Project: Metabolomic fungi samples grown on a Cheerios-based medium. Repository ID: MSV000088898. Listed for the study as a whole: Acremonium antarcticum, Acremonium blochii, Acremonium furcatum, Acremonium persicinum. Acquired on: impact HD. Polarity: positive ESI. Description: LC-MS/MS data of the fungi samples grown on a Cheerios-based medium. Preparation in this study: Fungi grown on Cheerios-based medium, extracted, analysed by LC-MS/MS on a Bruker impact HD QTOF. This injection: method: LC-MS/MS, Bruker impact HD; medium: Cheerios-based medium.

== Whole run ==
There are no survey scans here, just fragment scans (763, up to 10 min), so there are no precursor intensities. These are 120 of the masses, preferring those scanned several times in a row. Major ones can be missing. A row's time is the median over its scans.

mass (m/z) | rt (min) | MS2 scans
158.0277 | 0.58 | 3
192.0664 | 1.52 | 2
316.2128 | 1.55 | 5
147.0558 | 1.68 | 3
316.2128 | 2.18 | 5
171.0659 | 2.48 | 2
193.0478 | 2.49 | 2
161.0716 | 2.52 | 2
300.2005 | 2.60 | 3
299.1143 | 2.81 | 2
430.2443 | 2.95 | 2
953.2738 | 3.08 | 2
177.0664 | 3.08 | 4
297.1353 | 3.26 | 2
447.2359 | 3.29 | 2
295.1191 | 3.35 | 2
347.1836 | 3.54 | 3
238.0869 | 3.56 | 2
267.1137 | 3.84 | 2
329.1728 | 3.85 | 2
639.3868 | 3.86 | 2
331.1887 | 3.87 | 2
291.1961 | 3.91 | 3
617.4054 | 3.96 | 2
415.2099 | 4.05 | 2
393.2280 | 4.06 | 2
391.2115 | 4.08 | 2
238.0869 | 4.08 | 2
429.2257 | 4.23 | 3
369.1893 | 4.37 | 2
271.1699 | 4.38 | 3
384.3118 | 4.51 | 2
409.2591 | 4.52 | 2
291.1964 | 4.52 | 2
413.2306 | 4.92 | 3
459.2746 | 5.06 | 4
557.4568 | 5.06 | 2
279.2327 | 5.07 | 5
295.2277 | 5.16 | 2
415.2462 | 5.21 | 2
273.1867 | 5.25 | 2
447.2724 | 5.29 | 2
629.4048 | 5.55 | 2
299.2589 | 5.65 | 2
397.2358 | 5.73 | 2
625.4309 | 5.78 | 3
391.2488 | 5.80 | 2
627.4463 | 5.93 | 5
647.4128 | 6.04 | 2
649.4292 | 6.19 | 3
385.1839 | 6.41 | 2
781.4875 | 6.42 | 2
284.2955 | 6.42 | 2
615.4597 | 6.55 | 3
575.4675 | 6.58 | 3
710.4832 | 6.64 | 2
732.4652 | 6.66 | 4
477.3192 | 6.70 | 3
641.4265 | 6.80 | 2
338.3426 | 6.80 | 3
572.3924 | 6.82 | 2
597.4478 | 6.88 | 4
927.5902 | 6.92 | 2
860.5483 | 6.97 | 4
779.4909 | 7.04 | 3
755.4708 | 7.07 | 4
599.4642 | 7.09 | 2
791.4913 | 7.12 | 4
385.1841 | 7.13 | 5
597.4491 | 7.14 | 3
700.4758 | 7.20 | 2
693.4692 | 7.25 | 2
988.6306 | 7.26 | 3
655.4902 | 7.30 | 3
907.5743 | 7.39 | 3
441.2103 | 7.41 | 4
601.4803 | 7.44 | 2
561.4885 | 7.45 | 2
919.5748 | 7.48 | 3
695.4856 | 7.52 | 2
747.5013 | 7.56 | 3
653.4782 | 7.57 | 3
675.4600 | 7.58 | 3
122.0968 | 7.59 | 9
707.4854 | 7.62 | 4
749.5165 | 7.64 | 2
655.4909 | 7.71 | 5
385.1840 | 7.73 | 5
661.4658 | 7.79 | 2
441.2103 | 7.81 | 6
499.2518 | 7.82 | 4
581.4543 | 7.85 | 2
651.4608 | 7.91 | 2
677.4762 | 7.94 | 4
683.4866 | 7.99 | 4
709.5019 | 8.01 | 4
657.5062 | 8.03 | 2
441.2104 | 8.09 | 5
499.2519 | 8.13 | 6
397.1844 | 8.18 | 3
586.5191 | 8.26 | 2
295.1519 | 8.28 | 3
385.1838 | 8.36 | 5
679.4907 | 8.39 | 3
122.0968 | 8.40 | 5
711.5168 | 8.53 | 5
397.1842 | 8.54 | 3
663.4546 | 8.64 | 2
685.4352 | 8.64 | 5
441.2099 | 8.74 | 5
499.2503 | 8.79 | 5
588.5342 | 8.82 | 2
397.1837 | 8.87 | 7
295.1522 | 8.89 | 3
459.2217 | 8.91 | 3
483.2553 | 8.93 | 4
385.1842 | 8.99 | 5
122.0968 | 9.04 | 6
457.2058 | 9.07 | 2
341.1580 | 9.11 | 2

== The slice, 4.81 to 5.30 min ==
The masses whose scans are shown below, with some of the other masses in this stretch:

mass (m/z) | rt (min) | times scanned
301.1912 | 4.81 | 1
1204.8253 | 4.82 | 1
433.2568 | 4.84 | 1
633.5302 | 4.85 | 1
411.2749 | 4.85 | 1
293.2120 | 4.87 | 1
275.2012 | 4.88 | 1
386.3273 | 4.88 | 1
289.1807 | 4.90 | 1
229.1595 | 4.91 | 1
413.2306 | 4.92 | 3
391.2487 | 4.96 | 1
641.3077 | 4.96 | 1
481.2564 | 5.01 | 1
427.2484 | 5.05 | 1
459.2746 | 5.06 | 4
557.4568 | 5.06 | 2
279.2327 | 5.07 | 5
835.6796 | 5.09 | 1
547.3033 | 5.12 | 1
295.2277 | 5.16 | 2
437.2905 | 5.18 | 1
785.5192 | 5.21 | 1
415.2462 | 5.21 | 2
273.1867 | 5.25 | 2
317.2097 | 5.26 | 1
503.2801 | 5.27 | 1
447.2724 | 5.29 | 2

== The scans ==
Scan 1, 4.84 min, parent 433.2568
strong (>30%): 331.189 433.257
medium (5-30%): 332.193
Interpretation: Ion formula probably C23H38NaO6+.
Assigned peaks: m/z 433.257 precursor; m/z 331.189 C18H28NaO4+
Ranked candidates for C23H38O6 [M+Na]+: CCC(C)C(=O)OC1CCCC2C=CC(C)C(CCC(O)CC(O)CC(=O)O)C21: 0.14; CCC(C)C(=O)OC1CC(C)CC2C=CCC(CCC(O)CC(O)CC(=O)O)C21: 0.04; none of these: 0.82

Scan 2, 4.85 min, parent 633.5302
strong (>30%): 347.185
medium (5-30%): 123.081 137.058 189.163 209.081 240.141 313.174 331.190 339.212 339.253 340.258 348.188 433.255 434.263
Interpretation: Composition C36H73O8+; not identified further. This scan alone may not settle the call.

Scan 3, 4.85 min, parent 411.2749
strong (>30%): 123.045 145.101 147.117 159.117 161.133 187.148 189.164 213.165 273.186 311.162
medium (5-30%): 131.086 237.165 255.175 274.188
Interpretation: C23H39O6+; most likely C23H38O6 as [M+H]+. No structure assigned.
Assigned peaks: m/z 213.165 C16H21+; m/z 189.164 C14H21+; m/z 187.148 C14H19+; m/z 161.133 C12H17+; m/z 159.117 C12H15+; m/z 147.117 C11H15+; m/z 145.101 C11H13+; m/z 131.086 C10H11+
Ranked candidates for C23H38O6 [M+H]+: CCC(C)C(=O)OC1CCCC2C=CC(C)C(CCC(O)CC(O)CC(=O)O)C21: 0.19; CCC(C)C(=O)OC1CC(C)CC2C=CCC(CCC(O)CC(O)CC(=O)O)C21: 0.13; CCCC(=O)OC1CC(C)CC2C=CC(C)C(CCC(O)CC(O)CC(=O)O)C21: 0.05; none of these: 0.63

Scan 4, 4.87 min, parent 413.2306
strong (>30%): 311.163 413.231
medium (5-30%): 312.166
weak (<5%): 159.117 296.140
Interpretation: Tentatively Mevastatin, CCC(C)C(=O)OC1CCC=C2C=CC(C)C(CCC3CC(O)CC(=O)O3)C21 (C23H34O5, [M+Na]+). Likely class: Lactones.
Assigned peaks: m/z 413.231 precursor; m/z 311.163 C18H24NaO3+
Ranked candidates for C23H34O5 [M+Na]+: Mevastatin, CCC(C)C(=O)OC1CCC=C2C=CC(C)C(CCC3CC(O)CC(=O)O3)C21: 0.63; CCC(C)C(=O)OC1CC(C)C=C2C=CCC(CCC3CC(O)CC(=O)O3)C21: 0.14; CCC(C)C(=O)OC1CC(C)C=C2C=CC(C)C(CC3CC(O)CC(=O)O3)C21: 0.07; CCC(C)C(=O)OC12CCC(O)C=C1C=CC(C)C2CCC1CCCC(=O)O1: 0.03; none of these: 0.13

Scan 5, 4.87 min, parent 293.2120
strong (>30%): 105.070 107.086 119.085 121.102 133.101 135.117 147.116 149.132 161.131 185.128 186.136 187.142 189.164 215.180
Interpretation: C18H29O3+; most likely C18H28O3 as [M+H]+. No structure assigned.
Assigned peaks: m/z 215.180 C16H23+; m/z 189.164 C14H21+; m/z 149.132 C11H17+; m/z 147.116 C11H15+; m/z 135.117 C10H15+; m/z 133.101 C10H13+; m/z 121.102 C9H13+; m/z 119.085 C9H11+; m/z 107.086 C8H11+; m/z 105.070 C8H9+
Ranked candidates for C18H28O3 [M+H]+: CC1C=CC2CCCCC2C1CCC1CC(O)CC(=O)O1: 0.23; none of these: 0.77

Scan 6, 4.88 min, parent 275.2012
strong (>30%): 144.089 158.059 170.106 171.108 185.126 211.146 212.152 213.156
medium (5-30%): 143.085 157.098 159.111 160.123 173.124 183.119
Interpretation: Composition C18H27O2+; not identified further. This scan alone may not settle the call. Some main peaks are unassigned, so the spectrum may be mixed.

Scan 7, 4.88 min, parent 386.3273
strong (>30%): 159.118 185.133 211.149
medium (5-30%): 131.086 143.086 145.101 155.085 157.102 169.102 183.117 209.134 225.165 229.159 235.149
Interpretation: Composition C22H44NO4+; not identified further. This scan alone may not settle the call.
Assigned peaks: m/z 211.149 C16H19+; m/z 185.133 C14H17+; m/z 183.117 C14H15+; m/z 169.102 C13H13+; m/z 159.118 C12H15+; m/z 157.102 C12H13+; m/z 155.085 C12H11+; m/z 145.101 C11H13+; m/z 143.086 C11H11+; m/z 131.086 C10H11+

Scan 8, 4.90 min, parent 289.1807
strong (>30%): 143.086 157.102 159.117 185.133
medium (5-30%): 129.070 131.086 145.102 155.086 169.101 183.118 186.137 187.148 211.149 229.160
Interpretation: Composition C18H25O3+; not identified further.
Assigned peaks: m/z 229.160 C16H21O+; m/z 211.149 C16H19+; m/z 187.148 C14H19+; m/z 185.133 C14H17+; m/z 183.118 C14H15+; m/z 169.101 C13H13+; m/z 159.117 C12H15+; m/z 157.102 C12H13+; m/z 155.086 C12H11+; m/z 145.102 C11H13+; m/z 143.086 C11H11+; m/z 131.086 C10H11+; m/z 129.070 C10H9+
Ranked candidates for C18H26O4 [M+H-H2O]+: Compactin diol lactone, CC1C=CC2=CCCC(O)C2C1CCC1CC(O)CC(=O)O1: 0.10; CC1C=C2C=CCC(CCC3CC(O)CC(=O)O3)C2C(O)C1: 0.07; none of these: 0.83

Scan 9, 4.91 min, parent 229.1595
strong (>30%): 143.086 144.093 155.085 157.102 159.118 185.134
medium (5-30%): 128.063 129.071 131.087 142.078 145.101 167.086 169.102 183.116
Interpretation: Composition C16H21O+; not identified further.
Assigned peaks: m/z 185.134 C14H17+; m/z 169.102 C13H13+; m/z 167.086 C13H11+; m/z 159.118 C12H15+; m/z 157.102 C12H13+; m/z 155.085 C12H11+; m/z 145.101 C11H13+; m/z 144.093 C11H12+•; m/z 143.086 C11H11+; m/z 142.078 C11H10+•; m/z 131.087 C10H11+; m/z 129.071 C10H9+; m/z 128.063 C10H8+•

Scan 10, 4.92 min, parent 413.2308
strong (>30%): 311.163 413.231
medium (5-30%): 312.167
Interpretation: Tentatively Mevastatin, CCC(C)C(=O)OC1CCC=C2C=CC(C)C(CCC3CC(O)CC(=O)O3)C21 (C23H34O5, [M+Na]+).
Assigned peaks: m/z 413.231 precursor; m/z 311.163 C18H24NaO3+
Ranked candidates for C23H34O5 [M+Na]+: Mevastatin, CCC(C)C(=O)OC1CCC=C2C=CC(C)C(CCC3CC(O)CC(=O)O3)C21: 0.62; CCC(C)C(=O)OC1CC(C)C=C2C=CCC(CCC3CC(O)CC(=O)O3)C21: 0.14; CCC(C)C(=O)OC1CC(C)C=C2C=CC(C)C(CC3CC(O)CC(=O)O3)C21: 0.07; CCC(C)C(=O)OC12CCC(O)C=C1C=CC(C)C2CCC1CCCC(=O)O1: 0.03; none of these: 0.14

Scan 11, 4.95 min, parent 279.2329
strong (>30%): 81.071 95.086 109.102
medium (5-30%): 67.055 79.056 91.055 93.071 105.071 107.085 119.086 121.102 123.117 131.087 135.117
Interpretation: Likely the lipid FA 18:3 (C18H30O2, [M+H]+).
Assigned peaks: m/z 135.117 C10H15+; m/z 131.087 C10H11+; m/z 123.117 C9H15+; m/z 121.102 C9H13+; m/z 119.086 C9H11+; m/z 109.102 C8H13+; m/z 107.085 C8H11+; m/z 105.071 C8H9+; m/z 95.086 C7H11+; m/z 91.055 C7H7+; m/z 81.071 C6H9+; m/z 67.055 C5H7+

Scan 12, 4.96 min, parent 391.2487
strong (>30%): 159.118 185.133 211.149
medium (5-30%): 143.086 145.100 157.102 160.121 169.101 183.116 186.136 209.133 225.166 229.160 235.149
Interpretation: Elutes with scan 4, and the two masses fit one molecule, C23H34O5, as [M+Na]+ there and [M+H]+ here. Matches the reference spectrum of Mevastatin. Formula C23H34O5, ion [M+H]+, structure CCC(C)C(=O)OC1CCC=C2C=CC(C)C(CCC3CC(O)CC(=O)O3)C21.
Assigned peaks: m/z 229.160 C16H21O+; m/z 211.149 C16H19+; m/z 209.133 C16H17+; m/z 185.133 C14H17+; m/z 159.118 C12H15+; m/z 157.102 C12H13+; m/z 143.086 C11H11+

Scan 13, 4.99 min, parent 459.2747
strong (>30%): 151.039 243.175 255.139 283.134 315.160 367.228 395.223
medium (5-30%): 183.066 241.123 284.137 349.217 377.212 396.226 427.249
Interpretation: Ion formula probably C25H40NaO6+. This scan alone may not settle the call.

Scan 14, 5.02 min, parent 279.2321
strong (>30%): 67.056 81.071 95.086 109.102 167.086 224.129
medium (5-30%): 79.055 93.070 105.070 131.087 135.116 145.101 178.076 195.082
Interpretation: Likely the lipid FA 18:3 (C18H30O2, [M+H]+).
Assigned peaks: m/z 145.101 C11H13+; m/z 109.102 C8H13+; m/z 105.070 C8H9+; m/z 95.086 C7H11+; m/z 93.070 C7H9+; m/z 81.071 C6H9+; m/z 79.055 C6H7+

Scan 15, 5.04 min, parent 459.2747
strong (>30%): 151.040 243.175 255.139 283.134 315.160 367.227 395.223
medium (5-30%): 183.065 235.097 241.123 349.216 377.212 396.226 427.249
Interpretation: Ion formula probably C25H40NaO6+. This scan alone may not settle the call.
Assigned peaks: m/z 427.249 C24H36NaO5+; m/z 367.227 C24H31O3+; m/z 243.175 C17H23O+; m/z 241.123 C16H17O2+; m/z 235.097 C13H15O4+; m/z 183.065 C9H11O4+; m/z 151.040 C8H7O3+
Ranked candidates for C25H40O6 [M+Na]+: Compactin acid ethyl ester, CCOC(=O)CC(O)CC(O)CCC1C(C)C=CC2=CCCC(OC(=O)C(C)CC)C21: 0.15; none of these: 0.85

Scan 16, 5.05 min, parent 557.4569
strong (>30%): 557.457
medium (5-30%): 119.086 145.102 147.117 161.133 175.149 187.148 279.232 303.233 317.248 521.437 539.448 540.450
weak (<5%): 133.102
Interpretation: Elutes with scan 11, and the two masses fit one molecule, C18H30O2, as [M+H]+ there and [2M+H]+ here. The ion is then C36H61O4+.
Assigned peaks: m/z 557.457 precursor; m/z 539.448 C36H59O3+; m/z 521.437 C36H57O2+; m/z 317.248 C21H33O2+; m/z 303.233 C20H31O2+; m/z 279.232 C18H31O2+; m/z 187.148 C14H19+; m/z 175.149 C13H19+; m/z 161.133 C12H17+; m/z 147.117 C11H15+; m/z 145.102 C11H13+; m/z 133.102 C10H13+; m/z 119.086 C9H11+

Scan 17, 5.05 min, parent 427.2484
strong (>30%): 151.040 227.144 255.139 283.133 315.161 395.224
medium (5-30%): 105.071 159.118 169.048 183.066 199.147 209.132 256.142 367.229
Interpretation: Ion formula probably C26H35O5+.
Assigned peaks: m/z 395.224 C25H31O4+; m/z 367.229 C24H31O3+; m/z 315.161 C19H23O4+; m/z 283.133 C18H19O3+; m/z 255.139 C17H19O2+; m/z 227.144 C16H19O+; m/z 183.066 C9H11O4+; m/z 159.118 C12H15+; m/z 151.040 C8H7O3+; m/z 105.071 C8H9+

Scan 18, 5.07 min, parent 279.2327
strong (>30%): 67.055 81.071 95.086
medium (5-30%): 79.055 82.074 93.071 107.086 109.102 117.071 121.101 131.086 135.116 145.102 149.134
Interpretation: Composition C18H31O2+; not identified further.
Assigned peaks: m/z 149.134 C11H17+; m/z 145.102 C11H13+; m/z 135.116 C10H15+; m/z 131.086 C10H11+; m/z 121.101 C9H13+; m/z 117.071 C9H9+; m/z 109.102 C8H13+; m/z 107.086 C8H11+; m/z 95.086 C7H11+; m/z 93.071 C7H9+; m/z 81.071 C6H9+; m/z 79.055 C6H7+; m/z 67.055 C5H7+

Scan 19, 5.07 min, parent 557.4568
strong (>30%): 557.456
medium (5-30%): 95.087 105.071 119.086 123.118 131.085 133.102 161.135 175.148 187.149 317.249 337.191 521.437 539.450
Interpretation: Appears at about the same time as scan 11, and together they fit one molecule, C18H30O2, as [M+H]+ there and [2M+H]+ here. The ion is then C36H61O4+.
Assigned peaks: m/z 557.456 precursor; m/z 539.450 C36H59O3+; m/z 521.437 C36H57O2+; m/z 317.249 C21H33O2+; m/z 187.149 C14H19+; m/z 175.148 C13H19+; m/z 133.102 C10H13+; m/z 123.118 C9H15+; m/z 119.086 C9H11+; m/z 105.071 C8H9+; m/z 95.087 C7H11+

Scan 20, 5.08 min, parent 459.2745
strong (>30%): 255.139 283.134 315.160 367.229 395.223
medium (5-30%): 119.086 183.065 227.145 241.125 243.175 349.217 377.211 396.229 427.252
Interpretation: Ion formula probably C25H40NaO6+. This scan alone may not settle the call.

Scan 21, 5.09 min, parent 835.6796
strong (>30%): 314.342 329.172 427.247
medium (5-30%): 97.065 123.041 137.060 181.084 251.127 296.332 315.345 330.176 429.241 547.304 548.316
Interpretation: Low-mass fragments fit 137.060 C8H9O2+, 97.065 C6H9O+.

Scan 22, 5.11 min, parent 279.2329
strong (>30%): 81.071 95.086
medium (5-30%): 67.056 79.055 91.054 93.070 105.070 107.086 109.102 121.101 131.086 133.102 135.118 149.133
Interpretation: Composition C18H31O2+; not identified further.
Assigned peaks: m/z 149.133 C11H17+; m/z 135.118 C10H15+; m/z 133.102 C10H13+; m/z 131.086 C10H11+; m/z 121.101 C9H13+; m/z 109.102 C8H13+; m/z 107.086 C8H11+; m/z 105.070 C8H9+; m/z 95.086 C7H11+; m/z 93.070 C7H9+; m/z 91.054 C7H7+; m/z 81.071 C6H9+; m/z 79.055 C6H7+

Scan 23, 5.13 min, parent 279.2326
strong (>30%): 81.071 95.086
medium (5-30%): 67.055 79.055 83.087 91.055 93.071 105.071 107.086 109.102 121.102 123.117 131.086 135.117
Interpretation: Composition C18H31O2+; not identified further.
Assigned peaks: m/z 135.117 C10H15+; m/z 131.086 C10H11+; m/z 123.117 C9H15+; m/z 121.102 C9H13+; m/z 109.102 C8H13+; m/z 107.086 C8H11+; m/z 95.086 C7H11+; m/z 93.071 C7H9+; m/z 91.055 C7H7+; m/z 81.071 C6H9+; m/z 79.055 C6H7+; m/z 67.055 C5H7+

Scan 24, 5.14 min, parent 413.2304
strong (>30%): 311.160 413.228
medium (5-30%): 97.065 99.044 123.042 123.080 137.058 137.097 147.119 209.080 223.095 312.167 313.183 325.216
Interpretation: Appears at about the same time as scan 12, and the two masses fit one molecule, C23H34O5, as [M+H]+ there and [M+Na]+ here. Without that clue: Low-mass fragments fit 137.097 C9H13O+, 97.065 C6H9O+.

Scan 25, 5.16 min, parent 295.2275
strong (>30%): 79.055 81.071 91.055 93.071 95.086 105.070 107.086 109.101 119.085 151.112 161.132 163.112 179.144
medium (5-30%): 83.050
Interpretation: C18H31O3+; most likely C18H30O3 as [M+H]+. No structure assigned.
Assigned peaks: m/z 179.144 C12H19O+; m/z 163.112 C11H15O+; m/z 161.132 C12H17+; m/z 151.112 C10H15O+; m/z 119.085 C9H11+; m/z 109.101 C8H13+; m/z 107.086 C8H11+; m/z 105.070 C8H9+; m/z 95.086 C7H11+; m/z 93.071 C7H9+; m/z 91.055 C7H7+; m/z 83.050 C5H7O+; m/z 81.071 C6H9+; m/z 79.055 C6H7+

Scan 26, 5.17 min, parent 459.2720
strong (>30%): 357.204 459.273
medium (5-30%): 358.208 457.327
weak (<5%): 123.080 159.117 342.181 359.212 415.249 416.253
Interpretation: C25H40NaO6+; most likely C25H40O6 as [M+Na]+. No structure assigned.
Assigned peaks: m/z 459.273 precursor; m/z 357.204 C20H30NaO4+; m/z 123.080 C8H11O+
Ranked candidates for C25H40O6 [M+Na]+: Compactin acid ethyl ester, CCOC(=O)CC(O)CC(O)CCC1C(C)C=CC2=CCCC(OC(=O)C(C)CC)C21: 0.21; none of these: 0.79

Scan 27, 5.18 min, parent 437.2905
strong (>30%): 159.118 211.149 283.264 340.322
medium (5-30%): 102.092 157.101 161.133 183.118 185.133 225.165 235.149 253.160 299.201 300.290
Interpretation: C25H41O6+; most likely C25H40O6 as [M+H]+. No structure assigned.
Assigned peaks: m/z 283.264 C18H35O2+; m/z 235.149 C18H19+; m/z 225.165 C17H21+; m/z 211.149 C16H19+; m/z 185.133 C14H17+; m/z 183.118 C14H15+; m/z 161.133 C12H17+; m/z 159.118 C12H15+; m/z 157.101 C12H13+

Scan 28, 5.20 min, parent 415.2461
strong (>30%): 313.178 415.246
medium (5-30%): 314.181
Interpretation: Ion formula probably C23H36NaO5+. This scan alone may not settle the call.
Assigned peaks: m/z 415.246 precursor; m/z 313.178 C18H26NaO3+

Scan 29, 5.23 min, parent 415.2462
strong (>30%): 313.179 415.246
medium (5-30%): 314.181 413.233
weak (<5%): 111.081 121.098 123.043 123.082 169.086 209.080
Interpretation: Ion formula probably C23H36NaO5+. This scan alone may not settle the call.
Assigned peaks: m/z 415.246 precursor; m/z 313.179 C18H26NaO3+; m/z 209.080 C9H14NaO4+

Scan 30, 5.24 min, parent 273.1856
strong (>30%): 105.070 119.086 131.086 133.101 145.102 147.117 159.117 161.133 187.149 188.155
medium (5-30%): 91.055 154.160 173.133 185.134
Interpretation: Composition C18H25O2+; not identified further.
Assigned peaks: m/z 187.149 C14H19+; m/z 185.134 C14H17+; m/z 173.133 C13H17+; m/z 161.133 C12H17+; m/z 159.117 C12H15+; m/z 147.117 C11H15+; m/z 145.102 C11H13+; m/z 133.101 C10H13+; m/z 131.086 C10H11+; m/z 119.086 C9H11+; m/z 105.070 C8H9+; m/z 91.055 C7H7+

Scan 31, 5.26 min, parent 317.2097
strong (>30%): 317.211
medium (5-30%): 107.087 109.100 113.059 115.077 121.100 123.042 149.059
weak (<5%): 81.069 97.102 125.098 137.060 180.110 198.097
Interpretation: Ion formula probably C18H30NaO3+.
Assigned peaks: m/z 317.211 precursor; m/z 137.060 C8H9O2+; m/z 115.077 C6H11O2+; m/z 107.087 C8H11+; m/z 97.102 C7H13+; m/z 81.069 C6H9+

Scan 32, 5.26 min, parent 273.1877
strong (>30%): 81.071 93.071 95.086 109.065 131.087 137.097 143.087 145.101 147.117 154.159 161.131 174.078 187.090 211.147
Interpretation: Low-mass fragments fit 95.086 C7H11+, 81.071 C6H9+.

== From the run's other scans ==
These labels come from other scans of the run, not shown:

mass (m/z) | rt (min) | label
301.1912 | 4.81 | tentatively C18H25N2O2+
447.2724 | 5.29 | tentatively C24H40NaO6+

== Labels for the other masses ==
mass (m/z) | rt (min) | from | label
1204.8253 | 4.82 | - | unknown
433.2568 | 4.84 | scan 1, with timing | probably [M+Na]+ of the molecule that gives 411.2749 (C23H38O6)
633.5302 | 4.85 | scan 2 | probably C36H73O8+
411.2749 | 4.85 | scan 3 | probably C23H38O6 [M+H]+
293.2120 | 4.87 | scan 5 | probably C18H28O3 [M+H]+
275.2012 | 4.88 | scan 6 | probably C18H27O2+ (the spectrum may be mixed)
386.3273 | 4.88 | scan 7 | probably C22H44NO4+
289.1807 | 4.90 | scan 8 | C18H25O3+
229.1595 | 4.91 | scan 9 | C16H21O+
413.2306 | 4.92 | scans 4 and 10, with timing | probably [M+Na]+ of the molecule that gives 391.2487 (putatively Mevastatin)
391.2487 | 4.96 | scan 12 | putatively Mevastatin, C23H34O5 [M+H]+
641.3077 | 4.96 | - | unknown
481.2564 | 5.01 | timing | probably [M+2Na-H]+ of the molecule that gives 459.2746 (C25H40O6)
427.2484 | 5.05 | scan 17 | tentatively C26H35O5+
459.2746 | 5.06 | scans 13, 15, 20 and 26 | probably C25H40O6 [M+Na]+
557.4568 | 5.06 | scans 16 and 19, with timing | probably [2M+H]+ of the molecule that gives 279.2327 (likely FA 18:3)
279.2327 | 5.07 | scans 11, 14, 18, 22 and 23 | likely FA 18:3, C18H30O2 [M+H]+
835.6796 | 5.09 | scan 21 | unknown
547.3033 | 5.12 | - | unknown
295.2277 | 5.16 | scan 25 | probably C18H30O3 [M+H]+
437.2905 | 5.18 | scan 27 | probably C25H40O6 [M+H]+
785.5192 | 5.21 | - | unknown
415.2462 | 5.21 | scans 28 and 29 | tentatively C23H36NaO5+
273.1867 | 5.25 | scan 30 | C18H25O2+
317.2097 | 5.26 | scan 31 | tentatively C18H30NaO3+
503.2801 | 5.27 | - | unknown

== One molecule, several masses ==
- At 4.85 min, 2 masses probably come from one molecule, C23H38O6: 411.2749 [M+H]+ and 433.2568 [M+Na]+.
- At 4.96 min, 2 masses probably come from one molecule, putatively Mevastatin (C23H34O5): 391.2487 [M+H]+ and 413.2306 [M+Na]+.
- At 5.06 min, 2 masses probably come from one molecule, C25H40O6: 459.2746 [M+Na]+ and 481.2564 [M+2Na-H]+.
- At 5.07 min, 2 masses probably come from one molecule, likely FA 18:3 (C18H30O2): 279.2327 [M+H]+ and 557.4568 [2M+H]+.